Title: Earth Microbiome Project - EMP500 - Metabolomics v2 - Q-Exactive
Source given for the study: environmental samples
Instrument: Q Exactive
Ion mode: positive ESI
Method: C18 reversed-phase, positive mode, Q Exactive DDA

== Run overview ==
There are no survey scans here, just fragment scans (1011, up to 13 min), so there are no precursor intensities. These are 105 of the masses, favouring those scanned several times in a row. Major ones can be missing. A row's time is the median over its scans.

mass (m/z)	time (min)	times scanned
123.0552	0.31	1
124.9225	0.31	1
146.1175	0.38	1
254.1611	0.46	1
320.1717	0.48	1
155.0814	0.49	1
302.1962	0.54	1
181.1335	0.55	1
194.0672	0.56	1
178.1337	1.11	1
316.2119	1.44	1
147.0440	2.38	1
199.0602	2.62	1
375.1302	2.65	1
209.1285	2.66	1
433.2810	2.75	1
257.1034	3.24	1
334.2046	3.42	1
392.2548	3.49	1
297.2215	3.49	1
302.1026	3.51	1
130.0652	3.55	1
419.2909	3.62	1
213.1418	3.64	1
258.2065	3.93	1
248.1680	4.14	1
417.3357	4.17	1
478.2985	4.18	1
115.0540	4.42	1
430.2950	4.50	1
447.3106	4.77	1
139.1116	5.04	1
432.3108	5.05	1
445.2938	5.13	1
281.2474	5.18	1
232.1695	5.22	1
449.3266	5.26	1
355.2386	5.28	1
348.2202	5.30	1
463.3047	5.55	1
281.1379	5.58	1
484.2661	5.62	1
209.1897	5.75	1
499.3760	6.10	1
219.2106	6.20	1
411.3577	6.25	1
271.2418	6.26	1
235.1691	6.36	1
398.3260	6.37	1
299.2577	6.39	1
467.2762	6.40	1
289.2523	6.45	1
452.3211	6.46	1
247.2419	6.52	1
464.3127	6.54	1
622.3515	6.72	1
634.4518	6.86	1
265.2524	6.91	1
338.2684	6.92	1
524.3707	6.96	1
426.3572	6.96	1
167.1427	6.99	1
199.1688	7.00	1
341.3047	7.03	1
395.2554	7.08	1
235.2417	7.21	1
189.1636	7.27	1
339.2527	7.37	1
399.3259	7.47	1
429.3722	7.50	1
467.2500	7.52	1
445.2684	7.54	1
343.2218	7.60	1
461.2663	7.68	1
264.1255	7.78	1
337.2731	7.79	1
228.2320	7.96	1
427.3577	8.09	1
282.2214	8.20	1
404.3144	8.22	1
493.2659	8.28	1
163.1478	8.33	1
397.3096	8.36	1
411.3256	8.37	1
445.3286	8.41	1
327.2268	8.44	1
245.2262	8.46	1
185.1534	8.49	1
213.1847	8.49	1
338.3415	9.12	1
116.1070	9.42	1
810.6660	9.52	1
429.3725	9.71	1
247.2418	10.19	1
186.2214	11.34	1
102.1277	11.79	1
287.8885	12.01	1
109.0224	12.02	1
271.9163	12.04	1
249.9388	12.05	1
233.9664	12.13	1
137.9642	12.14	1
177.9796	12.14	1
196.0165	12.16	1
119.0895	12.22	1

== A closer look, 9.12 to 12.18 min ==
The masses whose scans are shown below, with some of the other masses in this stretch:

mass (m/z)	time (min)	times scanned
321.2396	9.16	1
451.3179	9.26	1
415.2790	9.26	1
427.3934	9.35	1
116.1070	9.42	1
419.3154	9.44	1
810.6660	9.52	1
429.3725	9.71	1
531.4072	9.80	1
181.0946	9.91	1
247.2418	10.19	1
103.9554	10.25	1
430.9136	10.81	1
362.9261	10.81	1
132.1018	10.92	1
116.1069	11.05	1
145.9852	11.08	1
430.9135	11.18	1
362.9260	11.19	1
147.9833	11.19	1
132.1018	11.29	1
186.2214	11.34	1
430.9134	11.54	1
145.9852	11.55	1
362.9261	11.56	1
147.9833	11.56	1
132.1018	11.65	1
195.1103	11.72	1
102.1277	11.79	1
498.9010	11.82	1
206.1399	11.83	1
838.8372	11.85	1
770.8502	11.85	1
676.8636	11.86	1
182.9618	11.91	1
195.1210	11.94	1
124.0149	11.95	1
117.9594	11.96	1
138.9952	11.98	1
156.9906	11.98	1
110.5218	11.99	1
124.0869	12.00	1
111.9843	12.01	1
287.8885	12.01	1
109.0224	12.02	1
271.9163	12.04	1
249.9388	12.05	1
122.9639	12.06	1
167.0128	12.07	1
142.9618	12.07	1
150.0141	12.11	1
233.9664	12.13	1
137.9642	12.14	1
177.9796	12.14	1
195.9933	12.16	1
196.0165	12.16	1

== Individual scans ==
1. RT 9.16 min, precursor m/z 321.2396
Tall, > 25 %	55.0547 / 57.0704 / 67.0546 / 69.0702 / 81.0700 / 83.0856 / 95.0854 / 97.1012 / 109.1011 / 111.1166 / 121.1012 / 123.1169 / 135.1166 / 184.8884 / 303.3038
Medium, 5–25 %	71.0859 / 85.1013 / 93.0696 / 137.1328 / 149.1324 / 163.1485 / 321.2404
Best ion formula, uncertain: C18H34NaO3+.
Peaks: 55.0547 = C4H7+; 57.0704 = C4H9+; 67.0546 = C5H7+; 69.0702 = C5H9+; 71.0859 = C5H11+; 81.0700 = C6H9+; 83.0856 = C6H11+; 85.1013 = C6H13+; 93.0696 = C7H9+; 95.0854 = C7H11+; 97.1012 = C7H13+; 109.1011 = C8H13+; 111.1166 = C8H15+; 121.1012 = C9H13+; 123.1169 = C9H15+; 135.1166 = C10H15+; 137.1328 = C10H17+; 149.1324 = C11H17+; 163.1485 = C12H19+; 321.2404 = precursor

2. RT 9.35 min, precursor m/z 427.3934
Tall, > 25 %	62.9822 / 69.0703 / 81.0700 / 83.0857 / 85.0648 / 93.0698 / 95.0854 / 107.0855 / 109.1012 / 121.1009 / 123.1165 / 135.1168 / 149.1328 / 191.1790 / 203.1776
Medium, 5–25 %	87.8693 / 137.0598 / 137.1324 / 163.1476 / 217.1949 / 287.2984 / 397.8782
Likely formula C30H50O ([M+H]+, ion C30H51O+).
Peaks: 69.0703 = C5H9+; 81.0700 = C6H9+; 83.0857 = C6H11+; 85.0648 = C5H9O+; 93.0698 = C7H9+; 95.0854 = C7H11+; 107.0855 = C8H11+; 109.1012 = C8H13+; 121.1009 = C9H13+; 123.1165 = C9H15+; 135.1168 = C10H15+; 137.1324 = C10H17+; 149.1328 = C11H17+; 163.1476 = C12H19+; 191.1790 = C14H23+; 217.1949 = C16H25+
Possible structures for C30H50O [M+H]+ (probability): Friedelin, CC1C(=O)CCC2C1(C)CCC1C2(C)CCC2(C)C3CC(C)(C)CCC3(C)CCC12C: 48%; Germanicol, CC1(C)C=C2C3CCC4C5(C)CCC(O)C(C)(C)C5CCC4(C)C3(C)CCC2(C)CC1: 8%; CC1C(=O)CCC2C1(C)CCC1(C)C3(C)CCC4(C)CCC(C)(C)CC4C3CCC21C: 5%; CC1CC(C)(C)CC2C1CCC1(C)C3CCC4(C)C(C)C(=O)CCC4C3(C)CCC21C: 3%; none of these: 36%

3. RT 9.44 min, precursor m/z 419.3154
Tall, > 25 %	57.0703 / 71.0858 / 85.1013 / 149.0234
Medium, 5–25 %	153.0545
Level 4: C26H42O4 | [M+H]+.
Peaks: 57.0703 = C4H9+; 71.0858 = C5H11+; 85.1013 = C6H13+; 149.0234 = C8H5O3+; 153.0545 = C8H9O3+

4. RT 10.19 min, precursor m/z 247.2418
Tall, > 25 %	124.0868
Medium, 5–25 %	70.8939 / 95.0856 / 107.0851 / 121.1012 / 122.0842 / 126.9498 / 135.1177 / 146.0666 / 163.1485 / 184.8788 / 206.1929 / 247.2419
Best ion formula, uncertain: C18H31+. This spectrum alone may not be enough to confirm it. Some main peaks are unassigned, so the spectrum may be mixed.

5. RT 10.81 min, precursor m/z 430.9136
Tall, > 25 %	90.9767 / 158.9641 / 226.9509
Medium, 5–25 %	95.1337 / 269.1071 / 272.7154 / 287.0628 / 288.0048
Likely salt cluster ion.

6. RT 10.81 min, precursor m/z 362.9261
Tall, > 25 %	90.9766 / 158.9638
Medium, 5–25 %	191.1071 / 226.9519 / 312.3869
Likely salt cluster ion.

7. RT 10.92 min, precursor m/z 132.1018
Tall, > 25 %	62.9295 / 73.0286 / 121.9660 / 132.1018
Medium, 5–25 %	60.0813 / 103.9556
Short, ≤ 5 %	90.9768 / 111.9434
Likely formula C6H14NO2 ([M]+, ion C6H14NO2+). Some main peaks are unassigned, so the spectrum may be mixed.

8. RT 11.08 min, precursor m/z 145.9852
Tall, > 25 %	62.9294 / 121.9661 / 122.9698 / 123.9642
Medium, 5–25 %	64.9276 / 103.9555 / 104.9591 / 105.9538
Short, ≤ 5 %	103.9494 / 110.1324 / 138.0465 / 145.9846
Likely inorganic or metal-containing ion.

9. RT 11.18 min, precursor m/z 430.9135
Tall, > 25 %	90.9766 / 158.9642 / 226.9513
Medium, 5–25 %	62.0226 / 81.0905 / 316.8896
Likely salt cluster ion.

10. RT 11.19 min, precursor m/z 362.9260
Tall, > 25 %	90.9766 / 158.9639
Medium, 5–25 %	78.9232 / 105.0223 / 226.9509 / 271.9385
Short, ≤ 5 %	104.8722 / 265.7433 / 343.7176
Likely salt cluster ion.

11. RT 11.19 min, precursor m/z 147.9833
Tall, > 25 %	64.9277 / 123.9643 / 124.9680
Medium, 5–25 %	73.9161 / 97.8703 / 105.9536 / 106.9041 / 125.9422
Likely inorganic or metal-containing ion.

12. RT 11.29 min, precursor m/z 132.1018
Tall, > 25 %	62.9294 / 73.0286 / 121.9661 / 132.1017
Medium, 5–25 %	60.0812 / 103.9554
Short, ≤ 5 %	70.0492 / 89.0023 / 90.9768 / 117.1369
Likely formula C6H14NO2 ([M]+, ion C6H14NO2+). Some main peaks are unassigned, so the spectrum may be mixed.

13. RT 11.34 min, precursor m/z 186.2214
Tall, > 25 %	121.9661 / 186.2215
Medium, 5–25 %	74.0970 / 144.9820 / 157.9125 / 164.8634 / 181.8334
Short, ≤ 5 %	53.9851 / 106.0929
Ion formula C12H28N+; adduct and structure open.

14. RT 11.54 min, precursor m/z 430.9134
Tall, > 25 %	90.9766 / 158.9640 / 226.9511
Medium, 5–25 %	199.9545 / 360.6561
Likely salt cluster ion.

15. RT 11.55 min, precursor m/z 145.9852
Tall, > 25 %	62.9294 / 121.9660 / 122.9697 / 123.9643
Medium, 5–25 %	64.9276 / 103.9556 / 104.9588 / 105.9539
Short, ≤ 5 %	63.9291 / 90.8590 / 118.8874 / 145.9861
Likely inorganic or metal-containing ion.

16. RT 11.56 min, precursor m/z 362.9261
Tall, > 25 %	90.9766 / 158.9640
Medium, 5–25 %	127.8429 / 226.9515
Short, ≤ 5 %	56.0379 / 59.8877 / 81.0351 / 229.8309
Likely salt cluster ion.

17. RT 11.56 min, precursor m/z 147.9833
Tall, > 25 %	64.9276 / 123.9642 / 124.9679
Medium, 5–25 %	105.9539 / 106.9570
Likely inorganic or metal-containing ion.

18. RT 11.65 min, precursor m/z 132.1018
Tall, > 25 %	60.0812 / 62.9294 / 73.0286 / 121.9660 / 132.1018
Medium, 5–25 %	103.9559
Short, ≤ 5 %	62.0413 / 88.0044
Likely formula C6H14NO2 ([M]+, ion C6H14NO2+). Some main peaks are unassigned, so the spectrum may be mixed.

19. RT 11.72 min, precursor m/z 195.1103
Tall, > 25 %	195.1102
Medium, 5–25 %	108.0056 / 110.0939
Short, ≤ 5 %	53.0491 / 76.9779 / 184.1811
Likely formula C8H16N2O2 ([M+Na]+, ion C8H16N2NaO2+).
Peaks: 108.0056 = C3H3NNaO2+ (loss of C5H13N); 110.0939 = C5H13NNa+ (loss of C3H3NO2); 195.1102 = precursor

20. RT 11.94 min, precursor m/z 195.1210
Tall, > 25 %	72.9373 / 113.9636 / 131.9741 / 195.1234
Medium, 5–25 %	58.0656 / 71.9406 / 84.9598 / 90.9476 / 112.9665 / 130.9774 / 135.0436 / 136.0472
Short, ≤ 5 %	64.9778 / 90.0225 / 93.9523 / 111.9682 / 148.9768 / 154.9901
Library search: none. Formula: undetermined. Neutral losses: C3H9N to 136.0472. Small ions: 58.0656 C3H8N+.

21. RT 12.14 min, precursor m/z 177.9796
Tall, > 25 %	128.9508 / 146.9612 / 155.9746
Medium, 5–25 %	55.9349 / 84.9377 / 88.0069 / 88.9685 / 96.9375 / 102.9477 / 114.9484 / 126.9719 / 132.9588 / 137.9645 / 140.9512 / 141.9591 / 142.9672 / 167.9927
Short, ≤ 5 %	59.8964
Likely inorganic or metal-containing ion.

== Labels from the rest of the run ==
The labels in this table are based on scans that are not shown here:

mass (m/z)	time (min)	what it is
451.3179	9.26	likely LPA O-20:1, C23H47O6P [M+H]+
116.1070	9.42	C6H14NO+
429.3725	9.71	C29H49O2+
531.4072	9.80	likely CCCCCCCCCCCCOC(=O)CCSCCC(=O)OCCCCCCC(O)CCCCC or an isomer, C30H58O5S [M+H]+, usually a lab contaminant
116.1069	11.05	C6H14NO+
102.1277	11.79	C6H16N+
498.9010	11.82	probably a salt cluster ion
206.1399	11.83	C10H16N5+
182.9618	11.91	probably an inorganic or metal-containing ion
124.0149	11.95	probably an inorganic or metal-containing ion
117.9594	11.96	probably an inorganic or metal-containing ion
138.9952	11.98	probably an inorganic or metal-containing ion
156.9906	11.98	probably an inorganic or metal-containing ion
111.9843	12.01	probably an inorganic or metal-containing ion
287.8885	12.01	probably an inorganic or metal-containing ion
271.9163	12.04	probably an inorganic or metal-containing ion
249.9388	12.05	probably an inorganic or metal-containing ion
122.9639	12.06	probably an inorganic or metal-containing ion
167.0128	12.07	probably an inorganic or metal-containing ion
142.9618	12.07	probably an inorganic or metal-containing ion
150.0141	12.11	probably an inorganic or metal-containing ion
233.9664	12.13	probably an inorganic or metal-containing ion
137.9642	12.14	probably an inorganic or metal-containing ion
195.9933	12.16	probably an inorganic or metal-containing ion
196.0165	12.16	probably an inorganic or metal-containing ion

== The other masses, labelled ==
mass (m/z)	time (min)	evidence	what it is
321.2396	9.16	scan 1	tentatively C18H34NaO3+
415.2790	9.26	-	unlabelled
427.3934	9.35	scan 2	probably C30H50O [M+H]+
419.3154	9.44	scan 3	probably C26H42O4 [M+H]+
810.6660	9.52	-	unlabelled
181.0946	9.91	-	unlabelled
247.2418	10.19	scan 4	tentatively C18H31+ (the spectrum may be mixed)
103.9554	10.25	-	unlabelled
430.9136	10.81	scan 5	probably a salt cluster ion
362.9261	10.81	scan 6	probably a salt cluster ion
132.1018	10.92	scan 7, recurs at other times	probably C6H14NO2 [M]+ (the spectrum may be mixed) (perhaps background, or a peak's tail)
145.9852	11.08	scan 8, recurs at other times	probably an inorganic or metal-containing ion (perhaps background, or a peak's tail)
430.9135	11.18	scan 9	probably a salt cluster ion
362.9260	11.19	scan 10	probably a salt cluster ion
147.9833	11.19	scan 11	probably an inorganic or metal-containing ion
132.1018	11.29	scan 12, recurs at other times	probably C6H14NO2 [M]+ (the spectrum may be mixed) (perhaps background, or a peak's tail)
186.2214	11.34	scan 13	probably C12H28N+
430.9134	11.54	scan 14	probably a salt cluster ion
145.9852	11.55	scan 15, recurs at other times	probably an inorganic or metal-containing ion (perhaps background, or a peak's tail)
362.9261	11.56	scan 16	probably a salt cluster ion
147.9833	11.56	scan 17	probably an inorganic or metal-containing ion
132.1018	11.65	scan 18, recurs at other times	probably C6H14NO2 [M]+ (the spectrum may be mixed) (perhaps background, or a peak's tail)
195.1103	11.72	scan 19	probably C8H16N2O2 [M+Na]+
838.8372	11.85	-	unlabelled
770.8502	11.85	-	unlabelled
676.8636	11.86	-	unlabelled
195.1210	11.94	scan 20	unlabelled
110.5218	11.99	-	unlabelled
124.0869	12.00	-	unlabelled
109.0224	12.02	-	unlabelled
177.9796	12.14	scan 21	probably an inorganic or metal-containing ion